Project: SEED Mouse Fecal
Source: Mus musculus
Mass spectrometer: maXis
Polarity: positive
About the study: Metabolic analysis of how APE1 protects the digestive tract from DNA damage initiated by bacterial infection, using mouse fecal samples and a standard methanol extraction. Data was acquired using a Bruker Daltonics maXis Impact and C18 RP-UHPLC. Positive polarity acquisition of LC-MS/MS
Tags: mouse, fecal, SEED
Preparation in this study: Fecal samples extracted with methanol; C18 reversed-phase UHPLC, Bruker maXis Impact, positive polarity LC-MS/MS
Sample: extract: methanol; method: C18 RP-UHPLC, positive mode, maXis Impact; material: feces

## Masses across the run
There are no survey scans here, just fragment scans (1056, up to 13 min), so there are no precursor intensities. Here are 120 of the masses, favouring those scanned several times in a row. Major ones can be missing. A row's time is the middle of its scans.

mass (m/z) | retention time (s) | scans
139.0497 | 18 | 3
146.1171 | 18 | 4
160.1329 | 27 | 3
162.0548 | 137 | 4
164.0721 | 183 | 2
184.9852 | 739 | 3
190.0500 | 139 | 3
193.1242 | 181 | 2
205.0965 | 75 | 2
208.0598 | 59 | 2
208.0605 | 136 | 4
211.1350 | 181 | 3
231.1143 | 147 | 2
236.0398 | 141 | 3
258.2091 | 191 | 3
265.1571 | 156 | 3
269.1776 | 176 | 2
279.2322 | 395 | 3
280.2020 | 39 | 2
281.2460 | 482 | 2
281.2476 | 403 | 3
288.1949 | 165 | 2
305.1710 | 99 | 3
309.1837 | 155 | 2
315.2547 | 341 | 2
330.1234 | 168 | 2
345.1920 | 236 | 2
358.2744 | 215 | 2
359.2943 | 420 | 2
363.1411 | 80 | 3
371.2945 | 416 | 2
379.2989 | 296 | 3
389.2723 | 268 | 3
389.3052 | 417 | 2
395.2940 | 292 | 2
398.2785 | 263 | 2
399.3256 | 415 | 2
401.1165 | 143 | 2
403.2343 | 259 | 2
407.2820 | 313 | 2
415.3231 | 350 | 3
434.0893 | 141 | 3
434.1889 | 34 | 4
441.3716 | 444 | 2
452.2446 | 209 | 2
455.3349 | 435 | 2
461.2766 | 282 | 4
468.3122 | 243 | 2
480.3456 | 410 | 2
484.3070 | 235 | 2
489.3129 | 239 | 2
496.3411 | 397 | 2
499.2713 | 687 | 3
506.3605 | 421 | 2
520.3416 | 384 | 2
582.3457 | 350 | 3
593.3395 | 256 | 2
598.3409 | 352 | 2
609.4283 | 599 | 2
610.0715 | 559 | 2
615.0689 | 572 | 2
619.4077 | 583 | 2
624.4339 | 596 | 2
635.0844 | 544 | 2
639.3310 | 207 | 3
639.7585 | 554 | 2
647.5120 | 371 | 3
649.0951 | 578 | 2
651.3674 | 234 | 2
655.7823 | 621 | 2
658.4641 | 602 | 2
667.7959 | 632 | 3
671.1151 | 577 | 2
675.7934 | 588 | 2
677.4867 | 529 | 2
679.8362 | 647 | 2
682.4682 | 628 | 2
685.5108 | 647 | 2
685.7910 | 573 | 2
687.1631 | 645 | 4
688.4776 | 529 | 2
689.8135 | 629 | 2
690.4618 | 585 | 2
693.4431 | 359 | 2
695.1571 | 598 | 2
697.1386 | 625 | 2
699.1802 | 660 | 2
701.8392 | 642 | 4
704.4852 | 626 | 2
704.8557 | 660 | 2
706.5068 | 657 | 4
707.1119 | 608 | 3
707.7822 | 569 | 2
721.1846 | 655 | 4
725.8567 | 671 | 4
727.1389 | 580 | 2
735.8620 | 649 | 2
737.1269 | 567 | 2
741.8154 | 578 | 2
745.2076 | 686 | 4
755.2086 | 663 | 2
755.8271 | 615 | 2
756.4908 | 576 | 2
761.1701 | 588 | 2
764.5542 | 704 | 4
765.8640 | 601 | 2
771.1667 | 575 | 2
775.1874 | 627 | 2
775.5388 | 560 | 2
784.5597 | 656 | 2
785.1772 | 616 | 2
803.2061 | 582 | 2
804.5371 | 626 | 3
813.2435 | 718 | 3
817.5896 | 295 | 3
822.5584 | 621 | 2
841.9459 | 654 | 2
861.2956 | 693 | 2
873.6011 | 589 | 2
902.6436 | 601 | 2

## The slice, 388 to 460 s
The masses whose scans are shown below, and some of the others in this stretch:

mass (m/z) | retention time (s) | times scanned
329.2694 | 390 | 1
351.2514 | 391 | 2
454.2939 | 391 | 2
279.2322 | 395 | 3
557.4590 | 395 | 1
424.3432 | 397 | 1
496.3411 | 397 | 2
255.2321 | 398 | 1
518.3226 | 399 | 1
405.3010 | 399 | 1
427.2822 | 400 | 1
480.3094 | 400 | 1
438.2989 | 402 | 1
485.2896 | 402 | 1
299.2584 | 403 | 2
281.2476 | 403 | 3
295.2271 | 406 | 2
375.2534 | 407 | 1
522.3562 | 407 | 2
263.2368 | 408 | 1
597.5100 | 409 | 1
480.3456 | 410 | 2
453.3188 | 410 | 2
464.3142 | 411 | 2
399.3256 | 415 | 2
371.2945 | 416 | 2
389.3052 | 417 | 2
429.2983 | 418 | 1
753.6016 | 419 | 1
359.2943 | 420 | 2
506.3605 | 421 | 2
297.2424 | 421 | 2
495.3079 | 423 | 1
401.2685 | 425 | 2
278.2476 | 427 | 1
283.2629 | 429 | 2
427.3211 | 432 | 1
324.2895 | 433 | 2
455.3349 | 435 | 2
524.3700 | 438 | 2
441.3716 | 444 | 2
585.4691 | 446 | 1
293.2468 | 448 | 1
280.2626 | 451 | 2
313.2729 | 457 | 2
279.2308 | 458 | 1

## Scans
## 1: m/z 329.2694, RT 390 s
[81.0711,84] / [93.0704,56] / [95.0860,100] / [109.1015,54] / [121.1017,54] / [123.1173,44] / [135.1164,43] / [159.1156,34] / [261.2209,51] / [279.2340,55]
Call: C19H37O4+; most likely C19H36O4 as [M+H]+. No structure assigned. A better scan would help confirm this. Estimated probability 0.78.
Fragment ions: m/z 279.2340 C18H31O2+; m/z 261.2209 C18H29O+; m/z 159.1156 C12H15+; m/z 135.1164 C10H15+; m/z 123.1173 C9H15+; m/z 121.1017 C9H13+; m/z 109.1015 C8H13+; m/z 95.0860 C7H11+; m/z 93.0704 C7H9+; m/z 81.0711 C6H9+

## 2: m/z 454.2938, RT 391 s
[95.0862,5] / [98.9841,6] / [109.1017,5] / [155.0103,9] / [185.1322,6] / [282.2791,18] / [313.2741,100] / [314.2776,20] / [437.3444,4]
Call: Likely the lipid LPE 16:0 (C21H44NO7P, [M+H]+). Estimated probability 0.80.
Fragment ions: m/z 313.2741 C19H37O3+; m/z 282.2791 C18H36NO+; m/z 185.1322 C14H17+; m/z 155.0103 C3H8O5P+; m/z 109.1017 C8H13+; m/z 98.9841 H4O4P+; m/z 95.0862 C7H11+

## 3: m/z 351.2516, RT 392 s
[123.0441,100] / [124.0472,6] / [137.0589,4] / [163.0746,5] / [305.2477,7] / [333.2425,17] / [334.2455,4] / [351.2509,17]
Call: Appears at about the same time as scan 1, and the two masses fit one molecule, C19H36O4, as [M+H]+ there and [M+Na]+ here. Going by this scan only: Tentative composition C21H35O4+. A better scan would help confirm this. Estimated probability 0.71.
Fragment ions: m/z 351.2509 precursor; m/z 333.2425 C21H33O3+ loss of H2O; m/z 305.2477 C20H33O2+ loss of CH2O2; m/z 163.0746 C10H11O2+; m/z 137.0589 C8H9O2+; m/z 123.0441 C7H7O2+

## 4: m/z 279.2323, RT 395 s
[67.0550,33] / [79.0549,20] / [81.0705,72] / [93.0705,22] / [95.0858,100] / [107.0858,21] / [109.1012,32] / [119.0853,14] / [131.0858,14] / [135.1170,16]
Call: Likely the lipid FA 18:3 (C18H30O2, [M+H]+). Estimated probability 0.81.
Fragment ions: m/z 135.1170 C10H15+; m/z 131.0858 C10H11+; m/z 119.0853 C9H11+; m/z 109.1012 C8H13+; m/z 107.0858 C8H11+; m/z 95.0858 C7H11+; m/z 93.0705 C7H9+; m/z 81.0705 C6H9+; m/z 79.0549 C6H7+; m/z 67.0550 C5H7+

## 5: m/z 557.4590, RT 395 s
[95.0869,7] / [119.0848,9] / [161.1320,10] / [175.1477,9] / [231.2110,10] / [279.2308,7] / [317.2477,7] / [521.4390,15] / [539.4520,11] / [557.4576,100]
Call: Appears at about the same time as scan 4, and together they fit one molecule, C18H30O2, as [M+H]+ there and [2M+H]+ here. The ion is then C36H61O4+.
Fragment ions: m/z 557.4576 precursor; m/z 539.4520 C36H59O3+ loss of H2O; m/z 521.4390 C36H57O2+ loss of 2 H2O; m/z 317.2477 C21H33O2+; m/z 279.2308 C18H31O2+; m/z 231.2110 C17H27+; m/z 175.1477 C13H19+; m/z 161.1320 C12H17+; m/z 119.0848 C9H11+; m/z 95.0869 C7H11+

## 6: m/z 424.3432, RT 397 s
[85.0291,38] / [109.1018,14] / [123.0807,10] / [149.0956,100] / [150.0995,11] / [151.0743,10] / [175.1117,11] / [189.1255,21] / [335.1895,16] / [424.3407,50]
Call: Likely the lipid CAR 18:2 (C25H46NO4, [M]+). A better scan would help confirm this. Estimated probability 0.82.
Fragment ions: m/z 424.3407 precursor; m/z 189.1255 C13H17O+; m/z 175.1117 C12H15O+; m/z 151.0743 C9H11O2+; m/z 149.0956 C10H13O+; m/z 123.0807 C8H11O+; m/z 109.1018 C8H13+; m/z 85.0291 C4H5O2+

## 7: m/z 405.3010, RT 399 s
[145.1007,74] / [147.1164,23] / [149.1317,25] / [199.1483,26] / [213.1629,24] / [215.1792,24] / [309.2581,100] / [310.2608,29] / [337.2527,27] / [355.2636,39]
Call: [M+H]+ of C25H40O4; a weak lead is methyl (3alpha)-3-hydroxy-12-oxocholan-24-oate, COC(=O)CCC(C)C1CCC2C3CCC4CC(O)CCC4(C)C3CC(=O)C12C or something close to it. A better scan would help confirm this. Estimated probability 0.65.
Candidates for C25H40O4 [M+H]+, with the chance of each: 0.38 methyl (3alpha)-3-hydroxy-12-oxocholan-24-oate, COC(=O)CCC(C)C1CCC2C3CCC4CC(O)CCC4(C)C3CC(=O)C12C; 0.06 COC(=O)CCC(C)C1CCC2C3CCC4CCCCC4(C)C3C(O)C(=O)C12C; 0.05 7b-Hydroxy-3-oxo-5b-cholan-24-oate, COC(=O)CCC(C)C1CCC2C3C(O)CC4CC(=O)CCC4(C)C3CCC12C; 0.04 COC1CCC2(C)C(CCC3C2CC(=O)C2(C)C(C(C)CCC(=O)O)CCC32)C1; 0.47 none of these
Fragment ions: m/z 355.2636 C24H35O2+; m/z 337.2527 C24H33O+; m/z 309.2581 C23H33+; m/z 215.1792 C16H23+; m/z 213.1629 C16H21+; m/z 199.1483 C15H19+; m/z 149.1317 C11H17+; m/z 147.1164 C11H15+; m/z 145.1007 C11H13+

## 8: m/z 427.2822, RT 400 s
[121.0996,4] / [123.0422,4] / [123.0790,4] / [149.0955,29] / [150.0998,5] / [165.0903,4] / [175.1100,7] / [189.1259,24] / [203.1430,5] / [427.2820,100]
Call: Elutes with scan 7, and together they fit one molecule, C25H40O4, as [M+H]+ there and [M+Na]+ here. [M+Na]+ of C25H40O4; a weak lead is methyl (3alpha)-3-hydroxy-12-oxocholan-24-oate, COC(=O)CCC(C)C1CCC2C3CCC4CC(O)CCC4(C)C3CC(=O)C12C or something close to it. This ion alone may not settle the call. Estimated probability 0.59.
Fragment ions: m/z 427.2820 precursor; m/z 123.0422 C5H8NaO2+

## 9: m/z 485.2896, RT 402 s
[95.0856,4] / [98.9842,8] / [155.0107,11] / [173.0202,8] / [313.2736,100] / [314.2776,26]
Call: A weak lead: LPG 16:0, C22H45O9P, [M+H]+. A better scan would help confirm this. Estimated probability 0.68.
Fragment ions: m/z 313.2736 C19H37O3+; m/z 173.0202 C3H10O6P+; m/z 155.0107 C3H8O5P+; m/z 98.9842 H4O4P+; m/z 95.0856 C7H11+

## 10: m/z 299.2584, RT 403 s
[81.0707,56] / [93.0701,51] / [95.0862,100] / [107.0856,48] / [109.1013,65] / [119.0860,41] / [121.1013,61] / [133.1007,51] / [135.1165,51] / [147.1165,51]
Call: A weak lead: FA 18:1;O, C18H34O3, [M+H]+. Estimated probability 0.51.
Fragment ions: m/z 147.1165 C11H15+; m/z 135.1165 C10H15+; m/z 133.1007 C10H13+; m/z 121.1013 C9H13+; m/z 119.0860 C9H11+; m/z 109.1013 C8H13+; m/z 107.0856 C8H11+; m/z 95.0862 C7H11+; m/z 93.0701 C7H9+; m/z 81.0707 C6H9+

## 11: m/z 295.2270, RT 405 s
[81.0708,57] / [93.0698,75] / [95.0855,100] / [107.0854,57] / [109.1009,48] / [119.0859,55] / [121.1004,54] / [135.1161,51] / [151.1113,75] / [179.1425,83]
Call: C18H31O3+; most likely C18H30O3 as [M+H]+. No structure assigned. Estimated probability 0.81.
Fragment ions: m/z 179.1425 C12H19O+; m/z 151.1113 C10H15O+; m/z 135.1161 C10H15+; m/z 121.1004 C9H13+; m/z 119.0859 C9H11+; m/z 109.1009 C8H13+; m/z 107.0854 C8H11+; m/z 95.0855 C7H11+; m/z 93.0698 C7H9+; m/z 81.0708 C6H9+

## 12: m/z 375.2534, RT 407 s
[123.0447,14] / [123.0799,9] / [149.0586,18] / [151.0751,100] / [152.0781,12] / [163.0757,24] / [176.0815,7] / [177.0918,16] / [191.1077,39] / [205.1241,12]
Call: Tentatively CC(=CCCC1(C)CCc2cc(O)c(C)c(C)c2O1)CCCC(C)C(=O)O (C23H34O4, [M+H]+). Estimated probability 0.57.
Candidates for C23H34O4 [M+H]+, with the chance of each: 0.57 CC(=CCCC1(C)CCc2cc(O)c(C)c(C)c2O1)CCCC(C)C(=O)O; 0.43 none of these
Fragment ions: m/z 205.1241 C13H17O2+; m/z 191.1077 C12H15O2+; m/z 177.0918 C11H13O2+; m/z 163.0757 C10H11O2+; m/z 151.0751 C9H11O2+; m/z 149.0586 C9H9O2+; m/z 123.0799 C8H11O+; m/z 123.0447 C7H7O2+

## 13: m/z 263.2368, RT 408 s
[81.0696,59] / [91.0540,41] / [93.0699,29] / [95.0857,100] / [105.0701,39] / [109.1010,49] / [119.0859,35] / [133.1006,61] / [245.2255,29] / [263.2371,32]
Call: The ion is C18H31O+. Estimated probability 1.00. Likely class: Fatty Acyls.
Fragment ions: m/z 263.2371 precursor; m/z 245.2255 C18H29+ loss of H2O; m/z 133.1006 C10H13+; m/z 119.0859 C9H11+; m/z 109.1010 C8H13+; m/z 105.0701 C8H9+; m/z 95.0857 C7H11+; m/z 93.0699 C7H9+; m/z 91.0540 C7H7+; m/z 81.0696 C6H9+

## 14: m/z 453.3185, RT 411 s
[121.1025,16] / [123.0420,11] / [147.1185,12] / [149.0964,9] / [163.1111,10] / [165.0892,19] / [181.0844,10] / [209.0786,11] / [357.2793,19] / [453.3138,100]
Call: Tentative composition C24H46NaO6+. A better scan would help confirm this. Estimated probability 0.75.
Candidates for C24H46O6 [M+Na]+, with the chance of each: 0.20 Sorbitan stearate, CCCCCCCCCCCCCCCCCC(=O)OCC(O)C1OCC(O)C1O; 0.80 none of these
Fragment ions: m/z 209.0786 C9H14NaO4+; m/z 165.0892 C8H14NaO2+; m/z 149.0964 C10H13O+; m/z 147.1185 C11H15+; m/z 123.0420 C5H8NaO2+; m/z 121.1025 C9H13+

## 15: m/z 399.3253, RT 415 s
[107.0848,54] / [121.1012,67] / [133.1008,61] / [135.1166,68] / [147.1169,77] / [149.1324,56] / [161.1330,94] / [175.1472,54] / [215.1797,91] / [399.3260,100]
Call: Tentative composition C27H43O2+. Estimated probability 0.75.
Fragment ions: m/z 399.3260 precursor; m/z 215.1797 C16H23+; m/z 175.1472 C13H19+; m/z 161.1330 C12H17+; m/z 149.1324 C11H17+; m/z 147.1169 C11H15+; m/z 135.1166 C10H15+; m/z 133.1008 C10H13+; m/z 121.1012 C9H13+; m/z 107.0848 C8H11+

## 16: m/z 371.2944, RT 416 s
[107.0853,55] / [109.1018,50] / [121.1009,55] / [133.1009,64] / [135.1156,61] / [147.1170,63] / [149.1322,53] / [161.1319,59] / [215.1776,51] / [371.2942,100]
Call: Tentative composition C25H39O2+. A better scan would help confirm this. Estimated probability 0.55.
Candidates for C25H40O3 [M+H-H2O]+, with the chance of each: 0.09 COC(=O)CCC(C)C1CCC2C3CCC4C=CCCC4(C)C3CC(O)C12C; 0.04 BIDD:PXR0105, COC(=O)CCC(C)C1CCC2C3CCC4CC(=O)CCC4(C)C3CCC12C; 0.87 none of these
Fragment ions: m/z 371.2942 precursor; m/z 215.1776 C16H23+; m/z 161.1319 C12H17+; m/z 149.1322 C11H17+; m/z 147.1170 C11H15+; m/z 135.1156 C10H15+; m/z 133.1009 C10H13+; m/z 121.1009 C9H13+; m/z 109.1018 C8H13+; m/z 107.0853 C8H11+

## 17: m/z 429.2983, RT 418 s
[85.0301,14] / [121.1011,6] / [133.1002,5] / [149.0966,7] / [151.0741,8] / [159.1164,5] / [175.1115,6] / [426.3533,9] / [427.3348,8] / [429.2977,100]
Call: [M+Na]+ of C25H42O4; a weak lead is Methyl Deoxycholate, COC(=O)CCC(C)C1CCC2C3CCC4CC(O)CCC4(C)C3CC(O)C12C or something close to it. This ion alone may not settle the call. Estimated probability 0.60.
Fragment ions: m/z 429.2977 precursor; m/z 149.0966 C10H13O+; m/z 121.1011 C9H13+; m/z 85.0301 C4H5O2+

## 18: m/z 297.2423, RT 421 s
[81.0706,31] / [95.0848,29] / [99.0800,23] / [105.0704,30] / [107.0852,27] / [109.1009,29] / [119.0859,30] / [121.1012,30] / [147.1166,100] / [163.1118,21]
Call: Tentative composition C18H33O3+. A better scan would help confirm this. Estimated probability 0.50.
Fragment ions: m/z 163.1118 C11H15O+; m/z 147.1166 C11H15+; m/z 121.1012 C9H13+; m/z 119.0859 C9H11+; m/z 109.1009 C8H13+; m/z 107.0852 C8H11+; m/z 105.0704 C8H9+; m/z 99.0800 C6H11O+; m/z 95.0848 C7H11+; m/z 81.0706 C6H9+

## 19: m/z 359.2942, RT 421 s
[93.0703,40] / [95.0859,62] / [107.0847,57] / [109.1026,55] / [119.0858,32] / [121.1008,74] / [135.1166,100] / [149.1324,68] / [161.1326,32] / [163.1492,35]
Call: Tentatively Lithocholic acid, CC(CCC(=O)O)C1CCC2C3CCC4CC(O)CCC4(C)C3CCC12C (C24H40O3, [M+H-H2O]+). Estimated probability 0.58.
Candidates for C24H40O3 [M+H-H2O]+, with the chance of each: 0.58 Lithocholic acid, CC(CCC(=O)O)C1CCC2C3CCC4CC(O)CCC4(C)C3CCC12C; 0.04 CC(CCC(=O)O)C1CCC2C3CCC4CCCC(O)C4(C)C3CCC12C; 0.03 7alpha-Hydroxy-5beta-cholan-24-oic Acid, CC(CCC(=O)O)C1CCC2C3C(O)CC4CCCCC4(C)C3CCC12C; 0.35 none of these
Fragment ions: m/z 163.1492 C12H19+; m/z 161.1326 C12H17+; m/z 149.1324 C11H17+; m/z 135.1166 C10H15+; m/z 121.1008 C9H13+; m/z 119.0858 C9H11+; m/z 109.1026 C8H13+; m/z 107.0847 C8H11+; m/z 95.0859 C7H11+; m/z 93.0703 C7H9+

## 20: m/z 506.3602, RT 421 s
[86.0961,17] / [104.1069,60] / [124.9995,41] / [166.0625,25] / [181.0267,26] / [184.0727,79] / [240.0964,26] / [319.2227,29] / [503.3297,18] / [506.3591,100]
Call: A weak lead: LPC O-18:2, C26H52NO6P, [M+H]+. Estimated probability 0.59.
Fragment ions: m/z 506.3591 precursor; m/z 184.0727 C5H15NO4P+; m/z 166.0625 C5H13NO3P+; m/z 124.9995 C2H6O4P+; m/z 104.1069 C5H14NO+; m/z 86.0961 C5H12N+

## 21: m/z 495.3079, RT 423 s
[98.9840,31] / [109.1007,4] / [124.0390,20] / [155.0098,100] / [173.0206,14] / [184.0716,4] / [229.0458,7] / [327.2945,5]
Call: A weak lead: LPG O-18:2, C24H47O8P, [M+H]+. Estimated probability 0.57.
Fragment ions: m/z 229.0458 C6H14O7P+; m/z 173.0206 C3H10O6P+; m/z 155.0098 C3H8O5P+; m/z 109.1007 C8H13+; m/z 98.9840 H4O4P+

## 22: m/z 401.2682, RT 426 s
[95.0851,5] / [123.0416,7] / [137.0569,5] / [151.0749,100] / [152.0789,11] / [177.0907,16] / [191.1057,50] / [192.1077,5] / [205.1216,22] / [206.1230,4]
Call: Tentatively 11'-carboxy-gamma-tocotrienol, CC(=CCCC1(C)CCc2cc(O)c(C)c(C)c2O1)CCC=C(C)CCC(=O)O (C25H36O4, [M+H]+). Estimated probability 0.56.
Candidates for C25H36O4 [M+H]+, with the chance of each: 0.56 11'-carboxy-gamma-tocotrienol, CC(=CCCC1(C)CCc2cc(O)c(C)c(C)c2O1)CCC=C(C)CCC(=O)O; 0.44 none of these
Fragment ions: m/z 205.1216 C13H17O2+; m/z 191.1057 C12H15O2+; m/z 177.0907 C11H13O2+; m/z 151.0749 C9H11O2+; m/z 95.0851 C7H11+

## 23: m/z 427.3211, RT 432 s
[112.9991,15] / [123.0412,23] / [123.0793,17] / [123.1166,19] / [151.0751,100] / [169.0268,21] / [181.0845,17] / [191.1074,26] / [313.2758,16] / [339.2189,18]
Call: Tentative composition C28H43O3+. Estimated probability 0.78.
Fragment ions: m/z 313.2758 C19H37O3+; m/z 191.1074 C12H15O2+; m/z 181.0845 C10H13O3+; m/z 151.0751 C9H11O2+; m/z 123.1166 C9H15+; m/z 123.0793 C8H11O+

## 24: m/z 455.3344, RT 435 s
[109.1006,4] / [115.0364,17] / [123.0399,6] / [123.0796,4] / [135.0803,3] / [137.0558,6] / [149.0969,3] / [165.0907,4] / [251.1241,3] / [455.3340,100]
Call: Tentative composition C24H48NaO6+. Estimated probability 0.52.
Fragment ions: m/z 455.3340 precursor; m/z 149.0969 C10H13O+; m/z 137.0558 C6H10NaO2+; m/z 135.0803 C9H11O+; m/z 123.0399 C5H8NaO2+; m/z 115.0364 C3H8NaO3+

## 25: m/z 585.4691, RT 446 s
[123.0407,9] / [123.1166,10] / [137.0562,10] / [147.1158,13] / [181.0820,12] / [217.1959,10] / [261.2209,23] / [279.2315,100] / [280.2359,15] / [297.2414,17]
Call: Tentative composition C34H65O7+.
Fragment ions: m/z 297.2414 C18H33O3+; m/z 279.2315 C18H31O2+; m/z 261.2209 C18H29O+; m/z 217.1959 C16H25+; m/z 147.1158 C11H15+; m/z 123.1166 C9H15+

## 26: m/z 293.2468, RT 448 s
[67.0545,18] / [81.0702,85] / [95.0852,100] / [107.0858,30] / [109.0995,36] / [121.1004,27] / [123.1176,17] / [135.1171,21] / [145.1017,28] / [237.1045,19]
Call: A weak lead: FA 18:3 methyl ester, C19H32O2, [M+H]+. Estimated probability 0.81.
Fragment ions: m/z 145.1017 C11H13+; m/z 135.1171 C10H15+; m/z 123.1176 C9H15+; m/z 121.1004 C9H13+; m/z 109.0995 C8H13+; m/z 107.0858 C8H11+; m/z 95.0852 C7H11+; m/z 81.0702 C6H9+; m/z 67.0545 C5H7+

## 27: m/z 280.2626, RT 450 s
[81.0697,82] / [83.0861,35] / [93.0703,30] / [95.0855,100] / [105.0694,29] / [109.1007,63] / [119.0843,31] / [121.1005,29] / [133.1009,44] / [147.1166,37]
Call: Likely the lipid FA 18:2 amide (C18H33NO, [M+H]+). Estimated probability 0.77.
Fragment ions: m/z 147.1166 C11H15+; m/z 133.1009 C10H13+; m/z 121.1005 C9H13+; m/z 119.0843 C9H11+; m/z 109.1007 C8H13+; m/z 105.0694 C8H9+; m/z 95.0855 C7H11+; m/z 93.0703 C7H9+; m/z 83.0861 C6H11+; m/z 81.0697 C6H9+

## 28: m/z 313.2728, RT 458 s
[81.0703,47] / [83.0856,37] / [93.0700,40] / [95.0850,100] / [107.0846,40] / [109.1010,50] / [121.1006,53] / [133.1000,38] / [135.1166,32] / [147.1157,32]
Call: C19H37O3+; most likely C19H36O3 as [M+H]+. No structure assigned. Estimated probability 0.79.
Fragment ions: m/z 147.1157 C11H15+; m/z 135.1166 C10H15+; m/z 133.1000 C10H13+; m/z 121.1006 C9H13+; m/z 109.1010 C8H13+; m/z 107.0846 C8H11+; m/z 95.0850 C7H11+; m/z 93.0700 C7H9+; m/z 83.0856 C6H11+; m/z 81.0703 C6H9+

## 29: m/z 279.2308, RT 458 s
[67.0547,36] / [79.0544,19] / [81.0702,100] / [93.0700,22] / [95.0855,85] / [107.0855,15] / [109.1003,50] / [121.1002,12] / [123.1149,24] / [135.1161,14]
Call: Likely the lipid FA 18:3 (C18H30O2, [M+H]+). Estimated probability 0.81.
Fragment ions: m/z 135.1161 C10H15+; m/z 121.1002 C9H13+; m/z 109.1003 C8H13+; m/z 107.0855 C8H11+; m/z 95.0855 C7H11+; m/z 93.0700 C7H9+; m/z 81.0702 C6H9+; m/z 79.0544 C6H7+; m/z 67.0547 C5H7+

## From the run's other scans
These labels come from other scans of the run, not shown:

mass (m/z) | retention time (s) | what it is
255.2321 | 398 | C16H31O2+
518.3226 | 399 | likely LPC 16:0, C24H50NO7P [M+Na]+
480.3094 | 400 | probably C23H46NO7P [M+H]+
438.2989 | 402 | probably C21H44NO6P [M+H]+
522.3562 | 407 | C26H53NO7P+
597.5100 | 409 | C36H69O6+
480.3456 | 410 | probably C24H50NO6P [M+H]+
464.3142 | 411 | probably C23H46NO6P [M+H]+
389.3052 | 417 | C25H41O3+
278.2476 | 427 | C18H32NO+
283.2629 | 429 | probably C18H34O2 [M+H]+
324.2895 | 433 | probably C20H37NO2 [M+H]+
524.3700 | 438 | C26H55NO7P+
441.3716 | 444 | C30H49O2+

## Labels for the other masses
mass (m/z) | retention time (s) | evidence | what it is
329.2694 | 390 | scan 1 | probably C19H36O4 [M+H]+
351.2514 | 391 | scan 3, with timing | tentatively C21H35O4+, though it may just be [M+Na]+ of the molecule that gives 329.2694 (C19H36O4)
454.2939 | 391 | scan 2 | likely LPE 16:0, C21H44NO7P [M+H]+
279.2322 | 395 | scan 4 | likely FA 18:3, C18H30O2 [M+H]+
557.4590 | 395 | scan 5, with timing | probably [2M+H]+ of the molecule that gives 279.2322 (likely FA 18:3)
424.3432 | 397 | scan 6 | likely CAR 18:2, C25H46NO4 [M]+
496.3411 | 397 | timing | probably [M+H]+ of the molecule that gives 518.3226 (likely LPC 16:0)
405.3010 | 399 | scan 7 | tentatively methyl (3alpha)-3-hydroxy-12-oxocholan-24-oate or an isomer, C25H40O4 [M+H]+
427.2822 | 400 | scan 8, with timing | probably [M+Na]+ of the molecule that gives 405.3010 (C25H40O4)
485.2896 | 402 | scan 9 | tentatively LPG 16:0, C22H45O9P [M+H]+
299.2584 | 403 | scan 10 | tentatively FA 18:1;O, C18H34O3 [M+H]+
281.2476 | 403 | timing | probably [M+H-H2O]+ of the molecule that gives 299.2584 (tentatively FA 18:1;O)
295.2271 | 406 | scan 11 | probably C18H30O3 [M+H]+
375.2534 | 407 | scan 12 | tentatively CC(=CCCC1(C)CCc2cc(O)c(C)c(C)c2O1)CCCC(C)C(=O)O, C23H34O4 [M+H]+
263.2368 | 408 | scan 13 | C18H31O+
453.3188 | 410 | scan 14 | tentatively C24H46NaO6+
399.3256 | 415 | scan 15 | tentatively C27H43O2+
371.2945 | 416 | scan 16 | tentatively C25H39O2+
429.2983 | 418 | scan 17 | tentatively Methyl Deoxycholate or an isomer, C25H42O4 [M+Na]+
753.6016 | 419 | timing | probably [2M+H]+ of the molecule that gives 359.2943 (tentatively Lithocholic acid)
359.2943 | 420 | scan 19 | tentatively Lithocholic acid, C24H40O3 [M+H-H2O]+
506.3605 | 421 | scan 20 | tentatively LPC O-18:2, C26H52NO6P [M+H]+
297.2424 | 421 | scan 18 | tentatively C18H33O3+
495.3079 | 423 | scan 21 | tentatively LPG O-18:2, C24H47O8P [M+H]+
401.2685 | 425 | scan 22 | tentatively 11'-carboxy-gamma-tocotrienol, C25H36O4 [M+H]+
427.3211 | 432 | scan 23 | tentatively C28H43O3+
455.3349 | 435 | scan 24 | tentatively C24H48NaO6+
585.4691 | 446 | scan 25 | tentatively C34H65O7+
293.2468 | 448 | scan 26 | tentatively FA 18:3 methyl ester, C19H32O2 [M+H]+
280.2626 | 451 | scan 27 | likely FA 18:2 amide, C18H33NO [M+H]+
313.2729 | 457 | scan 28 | probably C19H36O3 [M+H]+
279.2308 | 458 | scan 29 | likely FA 18:3, C18H30O2 [M+H]+

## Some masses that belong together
- At 395 s, 2 masses probably come from one molecule, likely FA 18:3 (C18H30O2): 279.2322 [M+H]+ and 557.4590 [2M+H]+.
- At 399 s, 2 masses probably come from one molecule, likely LPC 16:0 (C24H50NO7P): 518.3226 [M+Na]+ and 496.3411 [M+H]+.
- At 399 s, 2 masses probably come from one molecule, tentatively methyl (3alpha)-3-hydroxy-12-oxocholan-24-oate or an isomer (C25H40O4): 405.3010 [M+H]+ and 427.2822 [M+Na]+.
- At 403 s, 2 masses probably come from one molecule, tentatively FA 18:1;O (C18H34O3): 299.2584 [M+H]+ and 281.2476 [M+H-H2O]+.
- At 420 s, 2 masses probably come from one molecule, tentatively Lithocholic acid (C24H40O3): 359.2943 [M+H-H2O]+ and 753.6016 [2M+H]+.